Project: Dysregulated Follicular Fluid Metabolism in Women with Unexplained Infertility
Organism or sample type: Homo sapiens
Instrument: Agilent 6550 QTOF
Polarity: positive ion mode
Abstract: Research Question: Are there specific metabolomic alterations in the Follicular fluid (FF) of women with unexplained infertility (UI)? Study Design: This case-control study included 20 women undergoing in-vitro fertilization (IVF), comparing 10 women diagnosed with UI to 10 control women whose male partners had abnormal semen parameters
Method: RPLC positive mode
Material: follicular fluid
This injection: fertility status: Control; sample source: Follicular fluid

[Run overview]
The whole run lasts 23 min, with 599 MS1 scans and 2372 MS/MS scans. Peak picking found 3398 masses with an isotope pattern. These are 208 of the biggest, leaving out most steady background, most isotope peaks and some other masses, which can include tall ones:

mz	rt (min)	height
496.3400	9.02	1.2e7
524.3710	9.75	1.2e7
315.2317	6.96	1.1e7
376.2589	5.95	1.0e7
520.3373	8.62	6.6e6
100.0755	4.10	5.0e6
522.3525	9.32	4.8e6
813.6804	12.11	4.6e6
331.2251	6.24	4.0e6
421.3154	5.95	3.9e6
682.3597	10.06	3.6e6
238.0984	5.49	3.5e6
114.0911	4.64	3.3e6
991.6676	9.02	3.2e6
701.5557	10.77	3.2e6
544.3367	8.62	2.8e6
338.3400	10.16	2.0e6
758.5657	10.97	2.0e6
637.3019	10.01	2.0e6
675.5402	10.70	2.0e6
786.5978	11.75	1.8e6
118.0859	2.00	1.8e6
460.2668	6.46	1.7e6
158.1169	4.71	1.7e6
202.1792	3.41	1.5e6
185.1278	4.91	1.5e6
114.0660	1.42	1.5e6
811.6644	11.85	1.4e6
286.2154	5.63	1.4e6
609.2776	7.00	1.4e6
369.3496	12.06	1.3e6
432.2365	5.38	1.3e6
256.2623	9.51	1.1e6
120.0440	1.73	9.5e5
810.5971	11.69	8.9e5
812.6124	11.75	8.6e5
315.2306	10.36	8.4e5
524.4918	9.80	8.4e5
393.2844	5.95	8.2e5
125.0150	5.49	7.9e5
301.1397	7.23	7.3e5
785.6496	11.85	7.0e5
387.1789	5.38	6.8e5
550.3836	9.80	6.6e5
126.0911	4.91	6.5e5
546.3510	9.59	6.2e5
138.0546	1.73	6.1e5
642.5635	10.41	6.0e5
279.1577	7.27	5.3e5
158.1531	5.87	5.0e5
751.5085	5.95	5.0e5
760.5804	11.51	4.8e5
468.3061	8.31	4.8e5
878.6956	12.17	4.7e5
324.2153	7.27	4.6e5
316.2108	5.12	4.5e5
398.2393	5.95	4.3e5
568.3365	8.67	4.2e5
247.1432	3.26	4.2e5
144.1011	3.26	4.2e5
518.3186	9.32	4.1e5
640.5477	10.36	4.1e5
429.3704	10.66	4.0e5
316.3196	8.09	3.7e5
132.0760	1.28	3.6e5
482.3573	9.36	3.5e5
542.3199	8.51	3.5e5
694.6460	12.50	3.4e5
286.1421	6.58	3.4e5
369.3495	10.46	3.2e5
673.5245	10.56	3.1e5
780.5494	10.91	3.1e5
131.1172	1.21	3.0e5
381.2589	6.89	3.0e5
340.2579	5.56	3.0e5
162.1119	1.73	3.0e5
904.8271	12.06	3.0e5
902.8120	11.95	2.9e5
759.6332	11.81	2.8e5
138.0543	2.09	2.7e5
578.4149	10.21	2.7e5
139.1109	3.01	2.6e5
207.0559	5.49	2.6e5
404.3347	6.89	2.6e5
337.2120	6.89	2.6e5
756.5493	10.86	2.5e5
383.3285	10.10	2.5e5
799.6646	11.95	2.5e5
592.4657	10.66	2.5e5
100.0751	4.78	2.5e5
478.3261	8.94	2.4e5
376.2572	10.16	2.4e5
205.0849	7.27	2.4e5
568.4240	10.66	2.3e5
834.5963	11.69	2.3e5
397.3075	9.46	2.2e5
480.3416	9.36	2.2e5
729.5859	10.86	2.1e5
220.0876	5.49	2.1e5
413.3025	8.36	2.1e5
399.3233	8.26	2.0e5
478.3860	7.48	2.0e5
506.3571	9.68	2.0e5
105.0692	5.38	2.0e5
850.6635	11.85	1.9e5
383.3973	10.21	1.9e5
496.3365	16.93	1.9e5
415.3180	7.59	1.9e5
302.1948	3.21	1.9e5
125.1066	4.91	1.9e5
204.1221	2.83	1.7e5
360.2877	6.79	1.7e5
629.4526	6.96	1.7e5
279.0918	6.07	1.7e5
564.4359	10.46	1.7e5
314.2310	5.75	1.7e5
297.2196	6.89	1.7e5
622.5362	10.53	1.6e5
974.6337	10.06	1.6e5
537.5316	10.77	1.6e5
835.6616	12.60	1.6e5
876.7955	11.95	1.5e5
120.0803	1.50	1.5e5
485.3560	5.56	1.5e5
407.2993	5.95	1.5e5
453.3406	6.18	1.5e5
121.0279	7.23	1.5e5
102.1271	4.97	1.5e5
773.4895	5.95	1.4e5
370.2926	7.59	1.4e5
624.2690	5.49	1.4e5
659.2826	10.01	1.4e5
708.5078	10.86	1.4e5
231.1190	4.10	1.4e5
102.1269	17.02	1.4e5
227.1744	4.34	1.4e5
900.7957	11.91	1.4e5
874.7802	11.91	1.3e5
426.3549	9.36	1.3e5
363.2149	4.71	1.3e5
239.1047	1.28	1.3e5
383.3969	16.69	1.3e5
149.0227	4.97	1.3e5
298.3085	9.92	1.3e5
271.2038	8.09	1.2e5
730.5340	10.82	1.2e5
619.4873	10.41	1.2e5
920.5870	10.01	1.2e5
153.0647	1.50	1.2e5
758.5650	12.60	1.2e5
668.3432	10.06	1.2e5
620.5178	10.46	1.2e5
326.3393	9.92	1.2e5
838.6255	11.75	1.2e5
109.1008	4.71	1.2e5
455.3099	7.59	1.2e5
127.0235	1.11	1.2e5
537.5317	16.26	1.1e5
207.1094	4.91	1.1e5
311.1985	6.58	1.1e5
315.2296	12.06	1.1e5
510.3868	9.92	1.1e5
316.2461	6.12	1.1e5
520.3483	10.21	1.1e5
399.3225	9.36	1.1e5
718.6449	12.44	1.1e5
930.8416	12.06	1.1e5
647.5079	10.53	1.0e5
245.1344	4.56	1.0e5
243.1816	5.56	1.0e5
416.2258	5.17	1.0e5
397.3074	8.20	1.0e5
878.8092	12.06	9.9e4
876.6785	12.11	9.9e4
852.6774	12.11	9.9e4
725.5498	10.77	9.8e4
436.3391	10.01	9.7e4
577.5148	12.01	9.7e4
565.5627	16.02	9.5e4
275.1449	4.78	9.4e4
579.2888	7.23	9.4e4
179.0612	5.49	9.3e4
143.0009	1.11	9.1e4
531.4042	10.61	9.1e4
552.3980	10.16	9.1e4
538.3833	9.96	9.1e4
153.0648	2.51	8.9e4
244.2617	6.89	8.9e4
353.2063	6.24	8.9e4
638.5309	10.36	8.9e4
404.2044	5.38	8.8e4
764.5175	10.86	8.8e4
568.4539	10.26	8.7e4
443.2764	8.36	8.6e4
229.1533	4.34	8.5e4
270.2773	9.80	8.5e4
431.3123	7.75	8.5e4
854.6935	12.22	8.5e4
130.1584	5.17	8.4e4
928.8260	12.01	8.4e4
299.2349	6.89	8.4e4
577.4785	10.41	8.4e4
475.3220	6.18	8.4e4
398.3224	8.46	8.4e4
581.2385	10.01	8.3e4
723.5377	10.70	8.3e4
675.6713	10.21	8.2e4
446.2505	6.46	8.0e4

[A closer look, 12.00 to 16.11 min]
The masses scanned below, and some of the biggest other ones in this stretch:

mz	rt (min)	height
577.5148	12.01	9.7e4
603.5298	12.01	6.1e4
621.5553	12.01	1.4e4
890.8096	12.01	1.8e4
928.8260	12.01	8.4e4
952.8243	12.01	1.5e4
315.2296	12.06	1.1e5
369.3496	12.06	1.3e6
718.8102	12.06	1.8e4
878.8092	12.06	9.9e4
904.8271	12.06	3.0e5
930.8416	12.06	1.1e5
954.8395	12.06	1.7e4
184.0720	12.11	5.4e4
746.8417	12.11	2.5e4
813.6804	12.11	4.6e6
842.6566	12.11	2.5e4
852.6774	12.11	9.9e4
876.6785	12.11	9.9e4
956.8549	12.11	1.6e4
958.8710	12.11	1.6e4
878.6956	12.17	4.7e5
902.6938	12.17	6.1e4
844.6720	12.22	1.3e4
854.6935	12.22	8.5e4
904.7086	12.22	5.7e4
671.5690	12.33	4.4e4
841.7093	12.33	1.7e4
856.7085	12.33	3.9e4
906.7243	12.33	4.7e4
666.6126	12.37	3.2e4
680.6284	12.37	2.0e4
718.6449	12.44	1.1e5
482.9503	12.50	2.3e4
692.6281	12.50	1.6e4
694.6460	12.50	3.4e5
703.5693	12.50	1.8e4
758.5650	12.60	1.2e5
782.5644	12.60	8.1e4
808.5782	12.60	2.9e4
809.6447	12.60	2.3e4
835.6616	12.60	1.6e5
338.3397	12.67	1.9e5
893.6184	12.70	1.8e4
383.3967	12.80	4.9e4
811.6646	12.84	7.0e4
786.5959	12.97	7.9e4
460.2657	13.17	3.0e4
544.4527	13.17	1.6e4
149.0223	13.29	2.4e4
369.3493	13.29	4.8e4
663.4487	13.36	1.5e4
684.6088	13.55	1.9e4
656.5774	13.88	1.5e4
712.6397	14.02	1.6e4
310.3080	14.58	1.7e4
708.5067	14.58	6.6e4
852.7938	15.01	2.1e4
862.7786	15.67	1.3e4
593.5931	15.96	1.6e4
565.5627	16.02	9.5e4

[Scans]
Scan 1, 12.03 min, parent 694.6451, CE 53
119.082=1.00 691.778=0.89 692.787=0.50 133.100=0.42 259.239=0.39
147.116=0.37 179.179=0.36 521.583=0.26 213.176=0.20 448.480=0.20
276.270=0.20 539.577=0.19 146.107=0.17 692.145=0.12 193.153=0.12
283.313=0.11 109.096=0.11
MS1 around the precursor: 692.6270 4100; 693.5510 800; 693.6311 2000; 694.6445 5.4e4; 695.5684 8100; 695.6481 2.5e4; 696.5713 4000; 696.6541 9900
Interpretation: Best ion formula, uncertain: C47H84NO2+. A better scan would help confirm this. Some main peaks are unassigned, so the spectrum may be mixed.

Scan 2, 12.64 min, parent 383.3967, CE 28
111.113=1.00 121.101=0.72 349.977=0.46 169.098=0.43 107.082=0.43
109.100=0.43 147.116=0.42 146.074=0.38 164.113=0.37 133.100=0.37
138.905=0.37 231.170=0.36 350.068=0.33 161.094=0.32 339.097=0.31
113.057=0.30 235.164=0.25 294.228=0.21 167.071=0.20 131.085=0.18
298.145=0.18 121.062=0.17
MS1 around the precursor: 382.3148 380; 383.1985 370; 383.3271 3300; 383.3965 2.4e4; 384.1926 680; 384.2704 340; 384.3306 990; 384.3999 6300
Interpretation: Low-mass fragments fit 147.116 C11H15+, 133.100 C10H13+, 131.085 C10H11+, 121.101 C9H13+, 109.100 C8H13+.

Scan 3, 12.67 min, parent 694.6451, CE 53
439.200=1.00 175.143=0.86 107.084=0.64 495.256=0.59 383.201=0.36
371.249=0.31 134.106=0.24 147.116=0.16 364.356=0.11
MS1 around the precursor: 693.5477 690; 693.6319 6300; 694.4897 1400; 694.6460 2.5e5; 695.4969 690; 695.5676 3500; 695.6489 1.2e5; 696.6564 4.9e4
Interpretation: Best ion formula, uncertain: C47H84NO2+. Some main peaks are unassigned, so the spectrum may be mixed.

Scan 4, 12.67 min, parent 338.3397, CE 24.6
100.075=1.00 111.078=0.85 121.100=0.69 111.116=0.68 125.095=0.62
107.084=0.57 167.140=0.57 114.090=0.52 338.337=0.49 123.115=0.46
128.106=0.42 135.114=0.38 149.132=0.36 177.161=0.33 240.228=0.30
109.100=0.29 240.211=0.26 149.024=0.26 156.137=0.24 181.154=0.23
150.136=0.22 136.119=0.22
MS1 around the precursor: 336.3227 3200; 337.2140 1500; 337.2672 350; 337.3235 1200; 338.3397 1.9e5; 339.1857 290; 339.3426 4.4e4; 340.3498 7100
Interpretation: A weak lead: FA 22:1 amide, C22H43NO, [M+H]+. Confidence 0.51.
Peak assignments: 338.337 precursor; 156.137 C9H18NO+; 149.132 C11H17+; 128.106 C7H14NO+; 125.095 C8H13O+; 121.100 C9H13+; 114.090 C6H12NO+; 111.116 C8H15+; 109.100 C8H13+; 107.084 C8H11+; 100.075 C5H10NO+

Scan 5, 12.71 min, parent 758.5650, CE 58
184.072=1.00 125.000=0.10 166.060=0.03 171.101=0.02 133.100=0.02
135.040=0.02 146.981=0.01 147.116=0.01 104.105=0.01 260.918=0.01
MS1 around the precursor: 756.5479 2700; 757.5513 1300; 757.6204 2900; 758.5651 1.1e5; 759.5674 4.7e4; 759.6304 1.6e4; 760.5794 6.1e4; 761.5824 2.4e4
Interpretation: PC 34:2, C42H80NO8P, [M+H]+; phosphatidylcholine by its class-specific fragments.
Peak assignments: 184.072 C5H15NO4P+

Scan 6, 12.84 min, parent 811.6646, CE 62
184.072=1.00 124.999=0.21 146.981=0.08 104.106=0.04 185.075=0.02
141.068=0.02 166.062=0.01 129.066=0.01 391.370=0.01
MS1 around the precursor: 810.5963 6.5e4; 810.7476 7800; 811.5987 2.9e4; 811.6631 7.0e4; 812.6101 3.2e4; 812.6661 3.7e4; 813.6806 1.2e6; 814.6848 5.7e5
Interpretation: Likely formula C47H91N2O6P ([M+H]+, ion C47H92N2O6P+). Confidence 0.95. Class: Sphingolipids.
Peak assignments: 184.072 C5H15NO4P+; 124.999 C2H6O4P+

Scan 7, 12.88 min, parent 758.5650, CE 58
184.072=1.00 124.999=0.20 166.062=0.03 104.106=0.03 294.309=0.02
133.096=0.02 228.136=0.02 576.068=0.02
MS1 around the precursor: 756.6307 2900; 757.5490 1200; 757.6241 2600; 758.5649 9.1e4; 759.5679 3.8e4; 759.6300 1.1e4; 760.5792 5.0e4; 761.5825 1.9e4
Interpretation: Level 3: PC 34:2 | C42H80NO8P | [M+H]+.
Peak assignments: 184.072 C5H15NO4P+; 124.999 C2H6O4P+

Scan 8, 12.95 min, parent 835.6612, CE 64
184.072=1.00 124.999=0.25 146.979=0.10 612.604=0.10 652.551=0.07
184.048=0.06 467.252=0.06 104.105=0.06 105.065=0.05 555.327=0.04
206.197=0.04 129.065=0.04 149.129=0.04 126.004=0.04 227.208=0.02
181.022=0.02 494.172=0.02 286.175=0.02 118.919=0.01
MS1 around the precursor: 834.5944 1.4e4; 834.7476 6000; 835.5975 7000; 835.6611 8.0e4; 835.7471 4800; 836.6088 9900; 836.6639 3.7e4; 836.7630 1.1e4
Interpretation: Ion formula C47H93N2NaO6P+; adduct and structure open. Confidence 0.97. Class: Sphingolipids. Another ion of the same compound would help confirm this.
Peak assignments: 467.252 C23H41NaO6P+; 129.065 C5H9N2O2+; 105.065 C3H9N2O2+

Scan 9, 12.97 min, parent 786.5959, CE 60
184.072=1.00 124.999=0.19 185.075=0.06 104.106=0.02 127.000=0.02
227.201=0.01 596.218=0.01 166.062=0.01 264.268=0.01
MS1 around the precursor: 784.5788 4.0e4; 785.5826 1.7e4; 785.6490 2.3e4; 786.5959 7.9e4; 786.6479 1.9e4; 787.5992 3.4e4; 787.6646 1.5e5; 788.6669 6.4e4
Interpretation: Level 3: PC 36:2 | C44H84NO8P | [M+H]+.
Peak assignments: 184.072 C5H15NO4P+; 124.999 C2H6O4P+

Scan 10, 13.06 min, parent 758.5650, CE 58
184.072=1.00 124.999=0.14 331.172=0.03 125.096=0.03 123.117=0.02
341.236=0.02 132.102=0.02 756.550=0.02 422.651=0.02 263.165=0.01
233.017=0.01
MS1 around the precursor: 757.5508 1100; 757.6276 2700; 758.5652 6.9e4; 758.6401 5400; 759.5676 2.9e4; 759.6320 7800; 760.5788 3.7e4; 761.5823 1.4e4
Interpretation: Fragments are those of a phosphatidylcholine. Mass fits PC 34:2, C42H80NO8P, as [M+H]+.
Peak assignments: 184.072 C5H15NO4P+; 124.999 C2H6O4P+

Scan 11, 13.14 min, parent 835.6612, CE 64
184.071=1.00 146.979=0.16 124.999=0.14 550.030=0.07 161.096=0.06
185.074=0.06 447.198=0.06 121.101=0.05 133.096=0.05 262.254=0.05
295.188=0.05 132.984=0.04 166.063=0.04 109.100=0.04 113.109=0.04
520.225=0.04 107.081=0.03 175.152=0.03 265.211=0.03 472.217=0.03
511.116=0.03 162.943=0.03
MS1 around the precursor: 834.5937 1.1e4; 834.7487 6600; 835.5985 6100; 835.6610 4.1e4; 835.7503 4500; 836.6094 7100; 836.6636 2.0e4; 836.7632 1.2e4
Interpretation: Ion formula C47H93N2NaO6P+; adduct and structure open. Another ion of the same compound would help confirm this. Confidence 0.98.
Peak assignments: 166.063 C12H8N+; 133.096 C5H13N2O2+; 121.101 C9H13+; 109.100 C8H13+

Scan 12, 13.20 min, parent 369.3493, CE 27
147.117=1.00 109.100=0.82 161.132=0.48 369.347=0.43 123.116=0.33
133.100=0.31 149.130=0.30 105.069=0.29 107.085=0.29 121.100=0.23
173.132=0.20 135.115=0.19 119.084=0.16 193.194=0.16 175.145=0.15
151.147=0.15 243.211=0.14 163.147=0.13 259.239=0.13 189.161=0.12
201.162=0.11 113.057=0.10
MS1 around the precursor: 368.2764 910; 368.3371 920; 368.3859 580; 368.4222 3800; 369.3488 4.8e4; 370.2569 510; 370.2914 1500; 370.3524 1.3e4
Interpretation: Ion formula C27H45+; adduct and structure open. Confidence 0.97. Class: Steroids and steroid derivatives.
Peak assignments: 369.347 precursor; 259.239 C19H31+; 201.162 C15H21+; 193.194 C14H25+; 173.132 C13H17+; 163.147 C12H19+; 161.132 C12H17+; 151.147 C11H19+; 147.117 C11H15+; 133.100 C10H13+; 123.116 C9H15+; 121.100 C9H13+; 119.084 C9H11+; 109.100 C8H13+; 107.085 C8H11+; 105.069 C8H9+

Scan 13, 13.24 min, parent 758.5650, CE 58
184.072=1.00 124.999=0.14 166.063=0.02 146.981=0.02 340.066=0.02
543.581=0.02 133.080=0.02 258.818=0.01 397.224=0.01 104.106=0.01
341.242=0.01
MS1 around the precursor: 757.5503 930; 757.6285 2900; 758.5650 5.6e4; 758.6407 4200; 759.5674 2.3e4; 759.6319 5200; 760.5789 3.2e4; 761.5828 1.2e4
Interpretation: phosphatidylcholine; PC 34:2; C42H80NO8P; [M+H]+.
Peak assignments: 184.072 C5H15NO4P+; 124.999 C2H6O4P+

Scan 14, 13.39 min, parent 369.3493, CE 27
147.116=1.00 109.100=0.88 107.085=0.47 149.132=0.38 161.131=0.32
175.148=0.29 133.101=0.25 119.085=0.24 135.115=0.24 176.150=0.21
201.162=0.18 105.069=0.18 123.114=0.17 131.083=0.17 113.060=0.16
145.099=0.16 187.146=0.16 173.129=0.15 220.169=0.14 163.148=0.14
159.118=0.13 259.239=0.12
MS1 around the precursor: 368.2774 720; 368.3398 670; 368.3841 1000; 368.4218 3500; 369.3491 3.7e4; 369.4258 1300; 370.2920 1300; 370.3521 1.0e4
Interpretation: Ion formula C27H45+; adduct and structure open. Confidence 1.00. Class: Steroids and steroid derivatives.
Peak assignments: 201.162 C15H21+; 187.146 C14H19+; 175.148 C13H19+; 163.148 C12H19+; 161.131 C12H17+; 149.132 C11H17+; 147.116 C11H15+; 135.115 C10H15+; 133.101 C10H13+; 119.085 C9H11+; 109.100 C8H13+; 107.085 C8H11+; 105.069 C8H9+

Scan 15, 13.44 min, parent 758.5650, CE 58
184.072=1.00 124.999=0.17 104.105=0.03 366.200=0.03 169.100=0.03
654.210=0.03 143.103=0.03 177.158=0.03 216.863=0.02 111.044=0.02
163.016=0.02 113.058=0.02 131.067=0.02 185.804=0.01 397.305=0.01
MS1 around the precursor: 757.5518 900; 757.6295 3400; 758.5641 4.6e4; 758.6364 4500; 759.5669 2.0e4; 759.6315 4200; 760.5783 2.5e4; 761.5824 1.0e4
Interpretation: phosphatidylcholine; PC 34:2; C42H80NO8P; [M+H]+.
Peak assignments: 184.072 C5H15NO4P+; 124.999 C2H6O4P+

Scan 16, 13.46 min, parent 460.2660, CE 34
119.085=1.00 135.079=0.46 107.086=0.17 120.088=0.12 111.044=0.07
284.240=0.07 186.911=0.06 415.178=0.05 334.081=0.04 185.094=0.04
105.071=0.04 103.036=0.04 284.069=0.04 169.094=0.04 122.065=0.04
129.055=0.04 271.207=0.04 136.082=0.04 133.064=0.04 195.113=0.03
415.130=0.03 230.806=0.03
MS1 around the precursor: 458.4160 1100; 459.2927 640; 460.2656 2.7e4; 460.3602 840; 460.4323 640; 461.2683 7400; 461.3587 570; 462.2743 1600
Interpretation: Ion formula C26H38NO6+; adduct and structure open. A better scan would help confirm this. Confidence 0.94.
Peak assignments: 185.094 C13H13O+; 135.079 C9H11O+; 119.085 C9H11+; 111.044 C6H7O2+; 107.086 C8H11+

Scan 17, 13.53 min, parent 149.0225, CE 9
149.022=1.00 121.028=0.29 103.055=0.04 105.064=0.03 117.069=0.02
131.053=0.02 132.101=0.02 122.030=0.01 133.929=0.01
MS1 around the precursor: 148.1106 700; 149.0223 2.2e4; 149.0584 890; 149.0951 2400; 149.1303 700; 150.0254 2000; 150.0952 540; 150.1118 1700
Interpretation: Ion formula C8H5O3+; adduct and structure open. Confidence 1.00.
Peak assignments: 149.022 precursor; 121.028 C7H5O2+

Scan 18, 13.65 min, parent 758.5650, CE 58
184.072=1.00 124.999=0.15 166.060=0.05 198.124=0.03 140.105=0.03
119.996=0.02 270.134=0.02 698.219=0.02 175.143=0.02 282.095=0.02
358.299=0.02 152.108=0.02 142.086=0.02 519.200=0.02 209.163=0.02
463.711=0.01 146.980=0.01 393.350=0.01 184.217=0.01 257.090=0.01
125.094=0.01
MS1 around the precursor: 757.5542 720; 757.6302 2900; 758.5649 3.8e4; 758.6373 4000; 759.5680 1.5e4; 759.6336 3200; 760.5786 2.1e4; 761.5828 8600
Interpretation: PC 34:2, C42H80NO8P, [M+H]+; phosphatidylcholine by its class-specific fragments.
Peak assignments: 184.072 C5H15NO4P+; 124.999 C2H6O4P+

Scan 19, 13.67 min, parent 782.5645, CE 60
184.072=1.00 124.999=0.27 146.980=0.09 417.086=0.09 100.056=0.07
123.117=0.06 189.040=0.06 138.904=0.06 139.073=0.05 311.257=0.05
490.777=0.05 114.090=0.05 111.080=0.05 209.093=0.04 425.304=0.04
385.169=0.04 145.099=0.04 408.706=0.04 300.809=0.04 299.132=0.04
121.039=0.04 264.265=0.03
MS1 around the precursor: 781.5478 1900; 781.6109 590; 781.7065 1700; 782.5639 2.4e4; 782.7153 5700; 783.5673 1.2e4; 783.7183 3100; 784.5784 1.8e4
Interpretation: Likely formula C44H80NO8P ([M+H]+, ion C44H81NO8P+). Confidence 0.90. Class: Glycerophospholipids.
Peak assignments: 311.257 C19H35O3+; 209.093 C8H18O4P+; 184.072 C5H15NO4P+; 124.999 C2H6O4P+; 114.090 C6H12NO+; 111.080 C7H11O+

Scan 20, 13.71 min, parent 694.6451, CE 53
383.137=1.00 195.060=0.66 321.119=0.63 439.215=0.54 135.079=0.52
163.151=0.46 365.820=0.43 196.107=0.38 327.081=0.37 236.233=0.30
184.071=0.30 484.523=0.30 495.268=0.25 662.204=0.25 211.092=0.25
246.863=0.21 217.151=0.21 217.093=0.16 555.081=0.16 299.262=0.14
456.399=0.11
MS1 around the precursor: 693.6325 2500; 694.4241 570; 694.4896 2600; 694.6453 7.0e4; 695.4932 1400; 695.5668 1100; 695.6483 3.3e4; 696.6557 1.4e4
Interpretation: Best ion formula, uncertain: C47H84NO2+. A better scan would help confirm this. Some main peaks are unassigned, so the spectrum may be mixed.

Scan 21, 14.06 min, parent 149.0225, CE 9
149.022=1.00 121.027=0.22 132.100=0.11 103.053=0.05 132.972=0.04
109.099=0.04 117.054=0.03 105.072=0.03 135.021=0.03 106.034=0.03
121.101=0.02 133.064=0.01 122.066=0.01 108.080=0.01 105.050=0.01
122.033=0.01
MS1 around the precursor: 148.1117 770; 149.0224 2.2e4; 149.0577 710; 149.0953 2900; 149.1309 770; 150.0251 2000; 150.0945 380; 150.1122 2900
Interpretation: Ion formula C8H5O3+; adduct and structure open.

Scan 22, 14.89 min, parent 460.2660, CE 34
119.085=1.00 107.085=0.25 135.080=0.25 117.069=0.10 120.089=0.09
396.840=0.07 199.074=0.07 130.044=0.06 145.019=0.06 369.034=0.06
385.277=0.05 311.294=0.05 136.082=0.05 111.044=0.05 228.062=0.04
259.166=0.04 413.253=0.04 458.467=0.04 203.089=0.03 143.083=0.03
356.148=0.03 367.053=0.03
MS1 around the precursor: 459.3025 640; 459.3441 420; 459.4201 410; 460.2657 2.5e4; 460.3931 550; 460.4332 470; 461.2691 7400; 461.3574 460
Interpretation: Ion formula C26H38NO6+; adduct and structure open. Confidence 0.91.
Peak assignments: 199.074 C13H11O2+; 135.080 C9H11O+; 119.085 C9H11+; 117.069 C9H9+; 111.044 C6H7O2+; 107.085 C8H11+

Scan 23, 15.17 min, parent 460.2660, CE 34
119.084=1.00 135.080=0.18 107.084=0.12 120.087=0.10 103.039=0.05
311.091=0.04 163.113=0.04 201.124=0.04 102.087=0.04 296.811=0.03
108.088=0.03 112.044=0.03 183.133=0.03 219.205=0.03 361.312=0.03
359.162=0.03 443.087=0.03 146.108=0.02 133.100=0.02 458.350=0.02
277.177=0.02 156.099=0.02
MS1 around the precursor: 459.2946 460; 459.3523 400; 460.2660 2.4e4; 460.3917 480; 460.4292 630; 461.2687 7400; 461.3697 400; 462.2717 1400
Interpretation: Ion formula C26H38NO6+; adduct and structure open. A better scan would help confirm this. Confidence 0.91.
Peak assignments: 135.080 C9H11O+; 119.084 C9H11+; 107.084 C8H11+; 103.039 C4H7O3+

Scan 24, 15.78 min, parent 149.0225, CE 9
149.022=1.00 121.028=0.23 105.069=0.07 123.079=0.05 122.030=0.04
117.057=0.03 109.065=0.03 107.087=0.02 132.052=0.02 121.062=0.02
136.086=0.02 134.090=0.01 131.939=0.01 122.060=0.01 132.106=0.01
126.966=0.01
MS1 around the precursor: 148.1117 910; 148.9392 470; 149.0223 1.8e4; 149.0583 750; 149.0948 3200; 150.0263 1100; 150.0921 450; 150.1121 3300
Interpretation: Best ion formula, uncertain: C8H5O3+.

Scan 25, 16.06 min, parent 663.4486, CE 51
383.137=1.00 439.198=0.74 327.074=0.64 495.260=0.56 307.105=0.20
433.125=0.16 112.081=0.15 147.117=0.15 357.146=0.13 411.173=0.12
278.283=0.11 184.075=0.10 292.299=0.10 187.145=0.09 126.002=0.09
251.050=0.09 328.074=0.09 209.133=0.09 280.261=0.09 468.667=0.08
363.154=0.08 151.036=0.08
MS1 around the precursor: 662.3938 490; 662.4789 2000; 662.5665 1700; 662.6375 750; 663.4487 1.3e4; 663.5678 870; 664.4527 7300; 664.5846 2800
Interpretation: Ion formula C42H64O4P+; adduct and structure open. A better scan would help confirm this. Confidence 0.97.
Peak assignments: 495.260 C30H40O4P+; 383.137 C22H24O4P+; 327.074 C18H16O4P+
Candidates for C42H63O4P [M+H]+, with the chance of each: Tris(2,4-di-tert-butylphenyl)phosphate, CC(C)(C)c1ccc(OP(=O)(Oc2ccc(C(C)(C)C)cc2C(C)(C)C)Oc2ccc(C(C)(C)C)cc2C(C)(C)C)c(C(C)(C)C)c1, p=0.19; other, p=0.81

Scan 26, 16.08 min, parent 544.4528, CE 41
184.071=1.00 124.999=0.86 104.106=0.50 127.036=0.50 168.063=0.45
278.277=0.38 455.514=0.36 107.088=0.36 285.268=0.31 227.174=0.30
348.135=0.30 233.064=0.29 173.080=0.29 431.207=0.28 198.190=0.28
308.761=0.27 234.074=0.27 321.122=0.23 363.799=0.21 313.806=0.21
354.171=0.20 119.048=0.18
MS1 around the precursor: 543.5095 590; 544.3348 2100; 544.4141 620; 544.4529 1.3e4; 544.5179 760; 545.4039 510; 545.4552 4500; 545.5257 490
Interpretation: Low-mass fragments fit 104.106 C5H14NO+.

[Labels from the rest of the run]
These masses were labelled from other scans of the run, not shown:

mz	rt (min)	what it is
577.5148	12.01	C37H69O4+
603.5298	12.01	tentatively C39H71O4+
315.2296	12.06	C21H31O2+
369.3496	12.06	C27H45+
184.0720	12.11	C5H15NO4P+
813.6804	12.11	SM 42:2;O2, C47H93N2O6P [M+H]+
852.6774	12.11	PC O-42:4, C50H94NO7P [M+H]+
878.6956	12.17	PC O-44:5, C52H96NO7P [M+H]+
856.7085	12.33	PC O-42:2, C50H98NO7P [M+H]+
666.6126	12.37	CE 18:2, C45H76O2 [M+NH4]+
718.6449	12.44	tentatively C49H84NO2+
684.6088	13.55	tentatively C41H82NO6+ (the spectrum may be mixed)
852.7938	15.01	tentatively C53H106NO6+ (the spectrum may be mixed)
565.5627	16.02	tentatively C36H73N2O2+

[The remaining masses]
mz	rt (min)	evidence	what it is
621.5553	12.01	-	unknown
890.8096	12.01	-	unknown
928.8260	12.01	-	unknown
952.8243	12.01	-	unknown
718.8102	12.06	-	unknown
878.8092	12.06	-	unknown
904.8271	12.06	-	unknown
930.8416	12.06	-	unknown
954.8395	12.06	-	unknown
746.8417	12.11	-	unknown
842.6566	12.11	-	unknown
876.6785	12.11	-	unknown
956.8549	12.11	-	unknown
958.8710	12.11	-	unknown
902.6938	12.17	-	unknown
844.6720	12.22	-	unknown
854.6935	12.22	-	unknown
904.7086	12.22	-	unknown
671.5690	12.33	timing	probably [M+Na]+ of the molecule that gives 666.6126 (CE 18:2)
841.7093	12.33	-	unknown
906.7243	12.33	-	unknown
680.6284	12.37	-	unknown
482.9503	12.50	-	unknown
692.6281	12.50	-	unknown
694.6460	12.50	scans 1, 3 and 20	tentatively C47H84NO2+ (the spectrum may be mixed)
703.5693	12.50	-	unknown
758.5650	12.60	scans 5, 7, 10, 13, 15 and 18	PC 34:2, C42H80NO8P [M+H]+
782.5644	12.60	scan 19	probably C44H80NO8P [M+H]+
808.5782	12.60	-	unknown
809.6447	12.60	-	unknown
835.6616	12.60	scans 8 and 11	probably C47H93N2NaO6P+
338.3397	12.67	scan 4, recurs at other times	tentatively FA 22:1 amide, C22H43NO [M+H]+, usually a lab contaminant (perhaps background, or a peak's tail)
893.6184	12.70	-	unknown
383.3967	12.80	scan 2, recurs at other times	unknown (perhaps background, or a peak's tail)
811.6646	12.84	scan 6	probably C47H91N2O6P [M+H]+
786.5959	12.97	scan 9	PC 36:2, C44H84NO8P [M+H]+
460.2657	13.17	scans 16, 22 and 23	probably C26H38NO6+
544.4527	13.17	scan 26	unknown
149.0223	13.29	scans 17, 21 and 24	C8H5O3+
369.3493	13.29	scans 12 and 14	C27H45+
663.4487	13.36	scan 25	probably C42H64O4P+
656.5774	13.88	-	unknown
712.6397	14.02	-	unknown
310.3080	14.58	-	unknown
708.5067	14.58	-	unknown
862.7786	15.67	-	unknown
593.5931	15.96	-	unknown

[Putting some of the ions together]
- At 12.37 min, 2 masses probably come from one molecule, CE 18:2 (C45H76O2): 666.6126 [M+NH4]+ and 671.5690 [M+Na]+.